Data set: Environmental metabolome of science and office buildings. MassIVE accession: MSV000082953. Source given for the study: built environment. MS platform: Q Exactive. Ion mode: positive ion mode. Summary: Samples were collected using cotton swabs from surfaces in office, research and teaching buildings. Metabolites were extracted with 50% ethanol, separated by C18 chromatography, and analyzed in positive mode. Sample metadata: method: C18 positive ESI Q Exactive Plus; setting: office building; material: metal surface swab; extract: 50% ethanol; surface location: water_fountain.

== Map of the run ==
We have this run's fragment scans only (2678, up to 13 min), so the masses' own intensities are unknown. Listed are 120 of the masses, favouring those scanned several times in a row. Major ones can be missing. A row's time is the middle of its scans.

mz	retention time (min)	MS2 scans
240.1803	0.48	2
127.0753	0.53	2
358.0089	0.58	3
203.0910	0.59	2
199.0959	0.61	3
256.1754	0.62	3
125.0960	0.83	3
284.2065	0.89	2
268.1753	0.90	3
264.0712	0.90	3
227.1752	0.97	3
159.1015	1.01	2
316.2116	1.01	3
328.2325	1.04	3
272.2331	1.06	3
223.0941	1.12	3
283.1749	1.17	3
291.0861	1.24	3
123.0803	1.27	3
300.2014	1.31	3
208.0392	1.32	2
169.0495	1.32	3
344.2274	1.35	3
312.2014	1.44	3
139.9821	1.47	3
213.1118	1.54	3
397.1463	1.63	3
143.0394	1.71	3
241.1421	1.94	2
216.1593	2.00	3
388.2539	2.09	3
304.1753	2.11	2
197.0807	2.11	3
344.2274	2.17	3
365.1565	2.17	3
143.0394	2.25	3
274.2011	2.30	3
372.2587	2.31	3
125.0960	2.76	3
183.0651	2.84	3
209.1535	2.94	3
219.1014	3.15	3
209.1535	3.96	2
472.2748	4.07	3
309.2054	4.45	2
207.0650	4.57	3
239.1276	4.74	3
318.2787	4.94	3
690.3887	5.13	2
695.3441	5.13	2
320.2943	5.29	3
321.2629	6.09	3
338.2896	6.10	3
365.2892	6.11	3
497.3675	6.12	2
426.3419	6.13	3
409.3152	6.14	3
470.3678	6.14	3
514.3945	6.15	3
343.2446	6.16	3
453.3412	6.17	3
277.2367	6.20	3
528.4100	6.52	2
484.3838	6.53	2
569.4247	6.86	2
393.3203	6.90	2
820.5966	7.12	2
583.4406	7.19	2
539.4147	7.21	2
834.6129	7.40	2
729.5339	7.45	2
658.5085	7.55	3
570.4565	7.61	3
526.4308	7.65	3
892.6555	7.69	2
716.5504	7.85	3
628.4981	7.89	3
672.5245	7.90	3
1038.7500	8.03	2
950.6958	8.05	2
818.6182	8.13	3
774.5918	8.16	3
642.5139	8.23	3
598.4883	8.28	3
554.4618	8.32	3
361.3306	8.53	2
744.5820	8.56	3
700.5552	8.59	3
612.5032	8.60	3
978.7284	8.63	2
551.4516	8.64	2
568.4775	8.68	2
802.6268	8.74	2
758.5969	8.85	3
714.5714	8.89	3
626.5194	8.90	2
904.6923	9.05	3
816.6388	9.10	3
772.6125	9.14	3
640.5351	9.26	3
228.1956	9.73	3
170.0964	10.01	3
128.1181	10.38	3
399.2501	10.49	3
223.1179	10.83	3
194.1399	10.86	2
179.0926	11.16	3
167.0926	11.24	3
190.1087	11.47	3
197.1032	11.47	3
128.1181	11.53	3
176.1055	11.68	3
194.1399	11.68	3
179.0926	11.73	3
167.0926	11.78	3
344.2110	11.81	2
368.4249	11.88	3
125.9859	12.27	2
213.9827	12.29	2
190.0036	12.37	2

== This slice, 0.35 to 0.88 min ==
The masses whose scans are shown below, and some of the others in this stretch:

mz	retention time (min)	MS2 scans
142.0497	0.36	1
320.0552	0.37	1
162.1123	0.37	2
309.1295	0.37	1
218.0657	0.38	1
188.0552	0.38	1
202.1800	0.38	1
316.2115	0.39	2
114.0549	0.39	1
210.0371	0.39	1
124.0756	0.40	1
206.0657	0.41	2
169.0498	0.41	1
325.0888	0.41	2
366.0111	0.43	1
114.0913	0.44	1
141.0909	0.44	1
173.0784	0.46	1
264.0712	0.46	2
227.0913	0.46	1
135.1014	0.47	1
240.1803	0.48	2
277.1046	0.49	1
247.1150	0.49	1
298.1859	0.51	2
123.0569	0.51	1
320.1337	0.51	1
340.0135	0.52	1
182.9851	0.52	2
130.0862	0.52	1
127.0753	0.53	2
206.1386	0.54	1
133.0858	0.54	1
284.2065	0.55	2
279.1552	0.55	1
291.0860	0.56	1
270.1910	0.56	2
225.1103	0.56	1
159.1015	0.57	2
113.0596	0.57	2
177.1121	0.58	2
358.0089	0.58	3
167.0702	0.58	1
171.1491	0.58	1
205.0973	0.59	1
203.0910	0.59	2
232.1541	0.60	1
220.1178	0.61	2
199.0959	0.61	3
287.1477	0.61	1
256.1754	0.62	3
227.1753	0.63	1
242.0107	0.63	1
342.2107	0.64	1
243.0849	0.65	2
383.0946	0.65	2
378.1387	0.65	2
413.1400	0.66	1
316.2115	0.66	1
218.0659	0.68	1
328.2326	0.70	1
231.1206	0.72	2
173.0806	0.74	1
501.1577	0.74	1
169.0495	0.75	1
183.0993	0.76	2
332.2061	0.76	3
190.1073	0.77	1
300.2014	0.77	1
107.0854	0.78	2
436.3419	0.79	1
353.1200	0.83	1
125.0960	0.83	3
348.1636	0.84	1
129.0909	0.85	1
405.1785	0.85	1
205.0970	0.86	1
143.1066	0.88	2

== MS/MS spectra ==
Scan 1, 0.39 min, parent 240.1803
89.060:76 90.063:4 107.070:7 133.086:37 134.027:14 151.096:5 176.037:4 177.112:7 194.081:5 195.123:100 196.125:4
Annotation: [M+NH4]+ of C10H22O5, probably 3,6,9,12-Tetraoxatetradecan-1-ol, CCOCCOCCOCCOCCO. (p = 0.71). Class: Organooxygen compounds.
Fragment ions:
195.123 C8H19O5+ loss of C2H7N
177.112 C8H17O4+
151.096 C6H15O4+ (piece *OCCOCCOCCO)
107.070 C4H11O3+ (piece *OCCOCCO)
89.060 C4H9O2+
Candidates for C10H22O5 [M+NH4]+, with the chance of each:
3,6,9,12-Tetraoxatetradecan-1-ol, CCOCCOCCOCCOCCO 71%
not listed 29%

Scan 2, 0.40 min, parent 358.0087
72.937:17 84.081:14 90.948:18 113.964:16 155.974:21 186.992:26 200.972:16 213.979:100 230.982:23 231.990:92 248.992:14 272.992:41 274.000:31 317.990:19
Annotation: Probably not a sample metabolite as such: iron adduct ion, FeC11H14N2O8+. (p = 0.85)

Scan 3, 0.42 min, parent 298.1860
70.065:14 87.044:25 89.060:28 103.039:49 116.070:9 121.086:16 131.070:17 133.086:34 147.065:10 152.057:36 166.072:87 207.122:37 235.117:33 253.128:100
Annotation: Ion C12H28NO7+, likely [M+NH4]+ of C12H24O7; structure open. A better scan would help confirm this. (p = 0.89).
Fragment ions:
253.128 C10H21O7+ loss of C2H7N
235.117 C10H19O6+
207.122 C9H19O5+ loss of C3H9NO2
147.065 C6H11O4+
131.070 C6H11O3+
121.086 C5H13O3+
103.039 C4H7O3+
89.060 C4H9O2+
87.044 C4H7O2+
Candidates for C12H24O7 [M+NH4]+, with the chance of each:
CCOC(=O)COCCOCCOCCOCCO 43%
not listed 57%

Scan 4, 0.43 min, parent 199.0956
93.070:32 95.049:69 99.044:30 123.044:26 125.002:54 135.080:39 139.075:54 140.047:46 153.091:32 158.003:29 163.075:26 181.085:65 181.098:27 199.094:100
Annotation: Neutral losses: H2O to 181.085, CH2O2 to 153.091, C2H4O2 to 139.075, CH2O2 + H2O to 135.080. Small ions: 139.075 C8H11O2+, 135.080 C9H11O+, 123.044 C7H7O2+, 99.044 C5H7O2+, 95.049 C6H7O+, 93.070 C7H9+.

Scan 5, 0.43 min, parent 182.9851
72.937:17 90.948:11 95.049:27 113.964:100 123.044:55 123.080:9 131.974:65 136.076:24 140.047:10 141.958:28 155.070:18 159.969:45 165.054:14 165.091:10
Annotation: Probably not a sample metabolite as such: iron adduct ion, FeC5H7N2O2+. (p = 0.88)

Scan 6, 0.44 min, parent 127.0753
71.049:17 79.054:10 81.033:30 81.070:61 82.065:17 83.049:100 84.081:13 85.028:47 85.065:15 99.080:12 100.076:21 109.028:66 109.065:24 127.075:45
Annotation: Neutral losses: H2O to 109.065, C3H6 to 85.028, CH2O2 to 81.070, C2H6O to 81.033. Small ions: 109.065 C7H9O+, 99.080 C6H11O+, 85.065 C5H9O+, 85.028 C4H5O2+, 83.049 C5H7O+, 82.065 C5H8N+, 81.070 C6H9+, 81.033 C5H5O+, 79.054 C6H7+, 71.049 C4H7O+.

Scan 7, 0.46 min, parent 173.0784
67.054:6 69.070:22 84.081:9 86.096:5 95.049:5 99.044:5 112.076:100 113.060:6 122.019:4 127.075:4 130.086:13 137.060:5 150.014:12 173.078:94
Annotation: Tentative composition C6H14NaO4+. This spectrum alone may not be enough to confirm it. Much of the strong signal is not assigned to this ion.

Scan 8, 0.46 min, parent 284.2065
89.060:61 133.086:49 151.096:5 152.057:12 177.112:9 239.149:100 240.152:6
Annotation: Tentatively 3,6,9,12,15-Pentaoxaheptadecan-1-ol, CCOCCOCCOCCOCCOCCO (C12H26O6, [M+NH4]+). (p = 0.55).
Fragment ions:
239.149 C10H23O6+ loss of C2H7N
151.096 C6H15O4+
89.060 C4H9O2+
Candidates for C12H26O6 [M+NH4]+, with the chance of each:
3,6,9,12,15-Pentaoxaheptadecan-1-ol, CCOCCOCCOCCOCCOCCO 55%
not listed 45%

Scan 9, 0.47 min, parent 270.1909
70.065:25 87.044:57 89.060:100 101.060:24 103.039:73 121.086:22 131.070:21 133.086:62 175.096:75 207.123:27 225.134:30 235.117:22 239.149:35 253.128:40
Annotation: Tentative composition C11H28NO6+. This ion alone may not settle the call. (p = 0.69).
Fragment ions:
239.149 C10H23O6+ loss of CH5N
225.134 C9H21O6+ loss of C2H7N
207.123 C9H19O5+
175.096 C8H15O4+
131.070 C6H11O3+
121.086 C5H13O3+
103.039 C4H7O3+
101.060 C5H9O2+
89.060 C4H9O2+
87.044 C4H7O2+

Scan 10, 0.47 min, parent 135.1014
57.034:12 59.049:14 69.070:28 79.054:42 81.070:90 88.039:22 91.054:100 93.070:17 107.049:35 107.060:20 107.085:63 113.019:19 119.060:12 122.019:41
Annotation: Ion C6H15O3+, likely [M+H]+ of C6H14O3; structure open.

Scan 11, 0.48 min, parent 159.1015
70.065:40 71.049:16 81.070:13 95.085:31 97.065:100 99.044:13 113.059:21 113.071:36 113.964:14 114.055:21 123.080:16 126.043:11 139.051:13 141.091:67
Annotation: Neutral losses: H2O to 141.091, 2 H2O to 123.080, C2H6O to 113.059, CH2O2 + H2O to 95.085. Small ions: 141.091 C8H13O2+, 114.055 C5H8NO2+, 113.071 C5H9N2O+, 113.059 C6H9O2+, 99.044 C5H7O2+, 97.065 C6H9O+, 95.085 C7H11+, 81.070 C6H9+, 71.049 C4H7O+.

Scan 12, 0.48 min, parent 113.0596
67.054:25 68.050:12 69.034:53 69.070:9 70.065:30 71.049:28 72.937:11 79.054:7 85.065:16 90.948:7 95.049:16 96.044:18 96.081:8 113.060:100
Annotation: Neutral losses: H2O to 95.049, CO to 85.065, C2H2O to 71.049, CH2O2 to 67.054. Small ions: 95.049 C6H7O+, 85.065 C5H9O+, 79.054 C6H7+, 71.049 C4H7O+, 69.070 C5H9+, 69.034 C4H5O+, 68.050 C4H6N+, 67.054 C5H7+.

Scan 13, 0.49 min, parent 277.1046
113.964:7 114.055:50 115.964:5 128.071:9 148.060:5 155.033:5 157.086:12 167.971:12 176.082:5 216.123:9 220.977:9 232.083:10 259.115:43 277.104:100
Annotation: The ion is C10H22KO6+. This ion alone may not settle the call.

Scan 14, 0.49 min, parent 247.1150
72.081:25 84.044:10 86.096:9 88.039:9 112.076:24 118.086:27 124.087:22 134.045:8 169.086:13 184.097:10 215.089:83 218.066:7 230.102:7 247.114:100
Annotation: Neutral losses: CH4O to 215.089. Small ions: 124.087 C6H10N3+, 118.086 C5H12NO2+, 112.076 C6H10NO+, 88.039 C3H6NO2+, 86.096 C5H12N+, 84.044 C4H6NO+, 72.081 C4H10N+.

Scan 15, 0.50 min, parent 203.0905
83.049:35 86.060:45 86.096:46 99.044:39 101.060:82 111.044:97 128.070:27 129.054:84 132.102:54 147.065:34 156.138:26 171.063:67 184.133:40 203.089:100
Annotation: Small ions: 147.065 C6H11O4+, 129.054 C6H9O3+, 128.070 C6H10NO2+, 111.044 C6H7O2+, 101.060 C5H9O2+, 99.044 C5H7O2+, 86.060 C4H8NO+, 83.049 C5H7O+.

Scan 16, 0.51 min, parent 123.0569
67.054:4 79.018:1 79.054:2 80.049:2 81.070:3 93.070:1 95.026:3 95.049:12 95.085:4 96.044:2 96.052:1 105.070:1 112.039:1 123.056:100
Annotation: Neutral losses: C2H4 to 95.026. Small ions: 96.044 C5H6NO+, 95.049 C6H7O+, 80.049 C5H6N+, 79.054 C6H7+, 79.018 C5H3O+, 67.054 C5H7+.

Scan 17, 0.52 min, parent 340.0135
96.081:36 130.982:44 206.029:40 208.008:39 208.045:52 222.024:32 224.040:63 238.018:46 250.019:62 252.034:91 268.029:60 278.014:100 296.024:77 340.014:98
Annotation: Tentative formulas, best first: C9H10NO13+, score 0.72. Top candidate: [M+H]+ of C9H9NO13. Under C9H10NO13+: fragments: 296.024 C8H10NO11+, 278.014 C8H8NO10+, 268.029 C7H10NO10+, 252.034 C7H10NO9+, 250.019 C7H8NO9+, 238.018 C6H8NO9+, 224.040 C6H10NO8+, 222.024 C6H8NO8+, 208.045 C6H10NO7+, 208.008 C5H6NO8+, 206.029 C6H8NO7+. Neutral losses: CO2 to 296.024.

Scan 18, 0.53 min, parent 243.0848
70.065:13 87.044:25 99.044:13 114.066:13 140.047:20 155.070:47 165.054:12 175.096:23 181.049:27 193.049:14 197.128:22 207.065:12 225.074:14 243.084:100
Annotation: Neutral losses: H2O to 225.074, 2 H2O to 207.065. Small ions: 155.070 C8H11O3+, 114.066 C4H8N3O+, 99.044 C5H7O2+, 87.044 C4H7O2+, 70.065 C4H8N+.

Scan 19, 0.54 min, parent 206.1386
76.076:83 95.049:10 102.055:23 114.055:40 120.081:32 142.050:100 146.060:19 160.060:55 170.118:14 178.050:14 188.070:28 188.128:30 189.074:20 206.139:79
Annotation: The ion is C9H20NO4+. A better scan would help confirm this.

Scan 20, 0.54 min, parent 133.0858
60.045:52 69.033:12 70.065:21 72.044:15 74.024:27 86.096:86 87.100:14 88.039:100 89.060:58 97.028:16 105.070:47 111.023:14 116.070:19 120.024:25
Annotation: Small ions: 89.060 C4H9O2+, 88.039 C3H6NO2+, 74.024 C2H4NO2+, 72.044 C3H6NO+, 70.065 C4H8N+, 60.045 C2H6NO+.

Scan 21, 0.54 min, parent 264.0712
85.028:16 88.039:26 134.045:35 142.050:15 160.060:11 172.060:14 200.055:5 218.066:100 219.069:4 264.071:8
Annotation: Tentatively 2-[bis(carboxymethyl)amino]pentanedioic acid, O=C(O)CCC(C(=O)O)N(CC(=O)O)CC(=O)O (C9H13NO8, [M+H]+). (p = 0.53).
Fragment ions:
264.071 C9H14NO8+ (precursor)
218.066 C8H12NO6+ loss of CH2O2
200.055 C8H10NO5+ loss of CH2O2 + H2O
172.060 C7H10NO4+ loss of C2H4O4
160.060 C6H10NO4+
142.050 C6H8NO3+
134.045 C4H8NO4+
88.039 C3H6NO2+
85.028 C4H5O2+
Candidates for C9H13NO8 [M+H]+, with the chance of each:
2-[bis(carboxymethyl)amino]pentanedioic acid, O=C(O)CCC(C(=O)O)N(CC(=O)O)CC(=O)O 53%
2-[bis(formyloxymethyl)amino]pentanedioic acid, O=COCN(COC=O)C(CCC(=O)O)C(=O)O 5%
not listed 42%

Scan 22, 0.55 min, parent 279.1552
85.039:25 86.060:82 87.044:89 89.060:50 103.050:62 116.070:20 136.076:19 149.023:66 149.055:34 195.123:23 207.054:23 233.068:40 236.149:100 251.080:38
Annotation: Tentative formulas, best first: C11H23N2O6+, score 0.08. Neutral losses: HNCO to 236.149. Small ions: 116.070 C5H10NO2+, 103.050 C3H7N2O2+, 89.060 C4H9O2+, 87.044 C4H7O2+, 86.060 C4H8NO+, 85.039 C3H5N2O+.

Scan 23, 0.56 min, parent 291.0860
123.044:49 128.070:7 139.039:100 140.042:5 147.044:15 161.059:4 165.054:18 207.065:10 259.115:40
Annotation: [M+H]+ of C15H14O6, probably epicatechin, Oc1cc(O)c2c(c1)OC(c1ccc(O)c(O)c1)C(O)C2. (p = 0.82). Class: Flavonoids.
Fragment ions:
207.065 C11H11O4+ loss of C4H4O2
165.054 C9H9O3+
161.059 C10H9O2+
147.044 C9H7O2+
139.039 C7H7O3+
123.044 C7H7O2+
Candidates for C15H14O6 [M+H]+, with the chance of each:
epicatechin, Oc1cc(O)c2c(c1)OC(c1ccc(O)c(O)c1)C(O)C2 82%
not listed 18%

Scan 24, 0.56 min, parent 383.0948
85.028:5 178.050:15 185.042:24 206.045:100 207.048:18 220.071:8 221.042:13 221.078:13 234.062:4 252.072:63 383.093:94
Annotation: The ion is C15H20NaO10+. A better scan would help confirm this.

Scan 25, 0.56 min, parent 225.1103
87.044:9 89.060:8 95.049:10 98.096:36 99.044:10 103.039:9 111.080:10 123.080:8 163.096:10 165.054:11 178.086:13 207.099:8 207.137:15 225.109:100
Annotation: Tentative composition C10H18NaO4+. (p = 0.57).
Fragment ions:
225.109 C10H18NaO4+ (precursor)
207.099 C10H16NaO3+ loss of H2O
163.096 C7H15O4+ loss of C3H3Na
123.080 C8H11O+
111.080 C7H11O+
103.039 C4H7O3+
99.044 C5H7O2+
95.049 C6H7O+
89.060 C4H9O2+
87.044 C4H7O2+

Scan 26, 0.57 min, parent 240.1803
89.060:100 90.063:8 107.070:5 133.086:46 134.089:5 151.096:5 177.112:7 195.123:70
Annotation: [M+NH4]+ of C10H22O5, probably 3,6,9,12-Tetraoxatetradecan-1-ol, CCOCCOCCOCCOCCO. (p = 0.76). Class: Organooxygen compounds.
Fragment ions:
195.123 C8H19O5+ loss of C2H7N
177.112 C8H17O4+
151.096 C6H15O4+ (piece *OCCOCCOCCO)
107.070 C4H11O3+ (piece *OCCOCCO)
89.060 C4H9O2+
Candidates for C10H22O5 [M+NH4]+, with the chance of each:
3,6,9,12-Tetraoxatetradecan-1-ol, CCOCCOCCOCCOCCO 76%
not listed 24%

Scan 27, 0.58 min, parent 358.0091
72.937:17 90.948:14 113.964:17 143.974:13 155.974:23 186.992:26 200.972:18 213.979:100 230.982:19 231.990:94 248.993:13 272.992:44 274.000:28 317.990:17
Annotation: Probably not a sample metabolite as such: iron adduct ion, FeC11H14N2O8+. (p = 0.85)

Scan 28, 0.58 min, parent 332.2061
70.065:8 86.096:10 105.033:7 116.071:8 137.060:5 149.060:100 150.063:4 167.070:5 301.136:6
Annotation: Ion C16H30NO6+, likely [M+NH4]+ of C16H26O6; structure open. A better scan would help confirm this. (p = 0.70).
Fragment ions:
167.070 C9H11O3+
149.060 C9H9O2+
137.060 C8H9O2+
105.033 C7H5O+

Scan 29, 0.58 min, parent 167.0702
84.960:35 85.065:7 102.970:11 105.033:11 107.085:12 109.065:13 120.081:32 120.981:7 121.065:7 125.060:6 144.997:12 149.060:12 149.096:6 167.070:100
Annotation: Neutral losses: H2O to 149.060, C2H2O to 125.060, CH2O2 to 121.065. Small ions: 125.060 C7H9O2+, 121.065 C8H9O+, 109.065 C7H9O+, 107.085 C8H11+, 85.065 C5H9O+.

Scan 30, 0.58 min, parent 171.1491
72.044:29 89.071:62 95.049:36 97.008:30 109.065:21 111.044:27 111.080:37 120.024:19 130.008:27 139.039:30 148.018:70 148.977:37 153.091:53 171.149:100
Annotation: The ion is C9H19N2O+. A better scan would help confirm this. Much of the strong signal is not assigned to this ion.

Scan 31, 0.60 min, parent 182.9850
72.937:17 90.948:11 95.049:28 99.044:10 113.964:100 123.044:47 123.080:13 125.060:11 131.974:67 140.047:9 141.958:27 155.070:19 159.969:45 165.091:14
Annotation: Probably not a sample metabolite as such: iron adduct ion, FeC5H7N2O2+. (p = 0.88)

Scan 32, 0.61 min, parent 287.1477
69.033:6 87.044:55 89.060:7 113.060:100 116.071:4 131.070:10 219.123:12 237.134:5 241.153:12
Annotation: Tentatively C=C(C)C(=O)OCCOCCOCCOC(=O)C(=C)C (C14H22O6, [M+H]+). A better scan would help confirm this. (p = 0.66).
Fragment ions:
237.134 C10H21O6+ loss of C4H2
219.123 C10H19O5+ loss of C4H4O
131.070 C6H11O3+
113.060 C6H9O2+
89.060 C4H9O2+
87.044 C4H7O2+
69.033 C4H5O+
Candidates for C14H22O6 [M+H]+, with the chance of each:
C=C(C)C(=O)OCCOCCOCCOC(=O)C(=C)C 66%
not listed 34%

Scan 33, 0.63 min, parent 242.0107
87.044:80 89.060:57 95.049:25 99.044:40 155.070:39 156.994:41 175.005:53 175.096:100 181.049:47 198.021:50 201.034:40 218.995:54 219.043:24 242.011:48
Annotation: Probably not a sample metabolite as such: iron adduct ion, FeC8H12NO4+. (p = 0.80)

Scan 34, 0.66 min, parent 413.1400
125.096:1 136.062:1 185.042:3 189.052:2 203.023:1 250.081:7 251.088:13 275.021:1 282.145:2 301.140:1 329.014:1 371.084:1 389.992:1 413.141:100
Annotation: Ion C17H26NaO10+, likely [M+Na]+ of C17H26O10; structure open. (p = 0.91).
Fragment ions:
413.141 C17H26NaO10+ (precursor)
301.140 C16H22NaO4+
251.088 C11H16NaO5+
250.081 C11H15NaO5+•
189.052 C9H10NaO3+
185.042 C6H10NaO5+
125.096 C8H13O+
Candidates for C17H26O10 [M+Na]+, with the chance of each:
COc1cc(CC(O)CO)cc(OC)c1OC1OC(CO)C(O)C(O)C1O 48%
not listed 52%

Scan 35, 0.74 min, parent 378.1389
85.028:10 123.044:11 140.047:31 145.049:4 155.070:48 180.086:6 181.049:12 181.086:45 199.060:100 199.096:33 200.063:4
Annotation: Glucosyringic acid, COc1cc(C(=O)O)cc(OC)c1OC1OC(CO)C(O)C(O)C1O or a close isomer (C15H20O10, [M+NH4]+). (p = 0.94). Class: Tannins.
Fragment ions:
199.096 C10H15O4+
199.060 C9H11O5+
181.086 C10H13O3+
181.049 C9H9O4+
180.086 C6H14NO5+
155.070 C8H11O3+
145.049 C6H9O4+
140.047 C7H8O3+•
123.044 C7H7O2+
85.028 C4H5O2+
Candidates for C15H20O10 [M+NH4]+, with the chance of each:
Glucosyringic acid, COc1cc(C(=O)O)cc(OC)c1OC1OC(CO)C(O)C(O)C1O 35%
Benzoic acid + 1O, 2MeO, O-Hex, COc1cc(C(=O)OC2OC(CO)C(O)C(O)C2O)cc(OC)c1O 18%
not listed 47%

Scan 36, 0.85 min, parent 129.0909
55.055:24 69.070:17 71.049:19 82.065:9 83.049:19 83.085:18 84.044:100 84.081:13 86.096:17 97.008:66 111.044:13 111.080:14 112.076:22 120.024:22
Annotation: Neutral losses: H2O to 111.080, CH2O2 to 83.085, C2H6O to 83.049, C2H4O2 to 69.070. Small ions: 111.080 C7H11O+, 84.081 C5H10N+, 84.044 C4H6NO+, 83.085 C6H11+, 83.049 C5H7O+, 82.065 C5H8N+, 71.049 C4H7O+, 69.070 C5H9+, 55.055 C4H7+.

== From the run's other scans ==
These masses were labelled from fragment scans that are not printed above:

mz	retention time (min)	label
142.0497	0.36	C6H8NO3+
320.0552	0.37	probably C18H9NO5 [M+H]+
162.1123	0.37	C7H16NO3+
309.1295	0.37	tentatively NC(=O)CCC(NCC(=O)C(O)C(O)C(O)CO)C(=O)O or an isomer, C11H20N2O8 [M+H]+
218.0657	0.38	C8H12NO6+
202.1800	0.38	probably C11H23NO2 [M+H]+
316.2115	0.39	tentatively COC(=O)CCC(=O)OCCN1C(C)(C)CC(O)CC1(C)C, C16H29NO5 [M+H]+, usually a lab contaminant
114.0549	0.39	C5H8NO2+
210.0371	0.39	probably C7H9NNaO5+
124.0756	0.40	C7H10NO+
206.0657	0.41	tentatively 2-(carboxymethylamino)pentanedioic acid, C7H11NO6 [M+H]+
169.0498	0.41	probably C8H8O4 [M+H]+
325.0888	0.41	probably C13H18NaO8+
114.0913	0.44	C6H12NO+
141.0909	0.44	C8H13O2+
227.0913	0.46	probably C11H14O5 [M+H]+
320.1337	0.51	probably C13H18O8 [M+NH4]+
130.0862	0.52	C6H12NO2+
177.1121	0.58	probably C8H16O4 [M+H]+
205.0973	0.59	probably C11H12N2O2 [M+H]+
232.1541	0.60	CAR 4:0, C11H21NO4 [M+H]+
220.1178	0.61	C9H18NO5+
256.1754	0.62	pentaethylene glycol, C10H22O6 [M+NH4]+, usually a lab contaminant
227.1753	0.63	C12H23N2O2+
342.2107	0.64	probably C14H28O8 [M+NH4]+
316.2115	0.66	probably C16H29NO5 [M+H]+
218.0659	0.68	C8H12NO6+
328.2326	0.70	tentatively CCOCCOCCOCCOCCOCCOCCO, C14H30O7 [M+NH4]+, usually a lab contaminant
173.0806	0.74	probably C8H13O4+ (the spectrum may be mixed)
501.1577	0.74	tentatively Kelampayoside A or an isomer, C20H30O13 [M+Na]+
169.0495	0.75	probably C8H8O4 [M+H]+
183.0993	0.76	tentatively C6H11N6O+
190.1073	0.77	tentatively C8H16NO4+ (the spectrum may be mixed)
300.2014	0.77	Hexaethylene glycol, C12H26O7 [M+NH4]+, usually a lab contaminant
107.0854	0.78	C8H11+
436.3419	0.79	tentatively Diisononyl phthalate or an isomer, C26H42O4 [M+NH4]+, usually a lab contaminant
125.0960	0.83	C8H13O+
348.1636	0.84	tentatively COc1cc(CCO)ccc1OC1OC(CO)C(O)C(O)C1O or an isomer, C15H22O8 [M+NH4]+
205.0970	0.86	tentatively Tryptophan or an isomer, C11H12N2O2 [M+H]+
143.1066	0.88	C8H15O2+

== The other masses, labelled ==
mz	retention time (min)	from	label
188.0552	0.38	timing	probably [M+H-H2O]+ of the molecule that gives 206.0657 (tentatively 2-(carboxymethylamino)pentanedioic acid)
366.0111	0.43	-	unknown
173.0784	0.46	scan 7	tentatively C6H14NaO4+ (the spectrum may be mixed)
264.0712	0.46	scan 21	tentatively 2-[bis(carboxymethyl)amino]pentanedioic acid, C9H13NO8 [M+H]+
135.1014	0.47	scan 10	probably C6H14O3 [M+H]+
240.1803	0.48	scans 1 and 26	likely 3,6,9,12-Tetraoxatetradecan-1-ol, C10H22O5 [M+NH4]+, usually a lab contaminant
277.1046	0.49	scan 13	probably C10H22KO6+
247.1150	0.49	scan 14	unknown
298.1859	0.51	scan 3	probably C12H24O7 [M+NH4]+
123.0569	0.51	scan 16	unknown
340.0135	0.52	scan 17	unknown
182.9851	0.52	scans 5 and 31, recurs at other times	probably an iron adduct ion (perhaps background, or a peak's tail)
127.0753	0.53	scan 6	unknown
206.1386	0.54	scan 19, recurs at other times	probably C9H20NO4+ (perhaps background, or a peak's tail)
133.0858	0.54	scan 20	unknown
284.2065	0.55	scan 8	tentatively 3,6,9,12,15-Pentaoxaheptadecan-1-ol, C12H26O6 [M+NH4]+, usually a lab contaminant
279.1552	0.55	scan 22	unknown
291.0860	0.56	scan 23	likely epicatechin, C15H14O6 [M+H]+
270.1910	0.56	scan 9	tentatively C11H28NO6+
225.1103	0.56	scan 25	tentatively C10H18NaO4+
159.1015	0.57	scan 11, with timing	probably [M+H-H2O]+ of the molecule that gives 177.1121 (C8H16O4)
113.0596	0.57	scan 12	unknown
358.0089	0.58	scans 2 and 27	probably an iron adduct ion
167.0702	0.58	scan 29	unknown
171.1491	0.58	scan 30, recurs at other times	probably C9H19N2O+ (the spectrum may be mixed) (perhaps background, or a peak's tail)
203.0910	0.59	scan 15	unknown
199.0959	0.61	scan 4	unknown
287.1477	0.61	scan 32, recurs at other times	tentatively C=C(C)C(=O)OCCOCCOCCOC(=O)C(=C)C, C14H22O6 [M+H]+, usually a lab contaminant (perhaps background, or a peak's tail)
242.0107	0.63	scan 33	probably an iron adduct ion
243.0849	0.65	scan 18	unknown
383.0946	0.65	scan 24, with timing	probably [M+Na]+ of the molecule that gives 378.1387 (Glucosyringic acid or an isomer)
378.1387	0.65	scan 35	Glucosyringic acid or an isomer, C15H20O10 [M+NH4]+
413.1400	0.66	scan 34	probably C17H26O10 [M+Na]+
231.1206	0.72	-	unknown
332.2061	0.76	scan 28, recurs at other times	probably C16H26O6 [M+NH4]+ (perhaps background, or a peak's tail)
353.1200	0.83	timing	probably [M+Na]+ of the molecule that gives 348.1636 (tentatively COc1cc(CCO)ccc1OC1OC(CO)C(O)C(O)C1O or an isomer)
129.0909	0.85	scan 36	unknown
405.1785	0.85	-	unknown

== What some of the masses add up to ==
- At 0.41 min, 2 masses probably come from one molecule, tentatively 2-(carboxymethylamino)pentanedioic acid (C7H11NO6): 206.0657 [M+H]+ and 188.0552 [M+H-H2O]+.
- At 0.58 min, 2 masses probably come from one molecule, C8H16O4: 177.1121 [M+H]+ and 159.1015 [M+H-H2O]+.
- At 0.65 min, 2 masses probably come from one molecule, Glucosyringic acid or an isomer (C15H20O10): 378.1387 [M+NH4]+ and 383.0946 [M+Na]+.
- At 0.84 min, 2 masses probably come from one molecule, tentatively COc1cc(CCO)ccc1OC1OC(CO)C(O)C(O)C1O or an isomer (C15H22O8): 348.1636 [M+NH4]+ and 353.1200 [M+Na]+.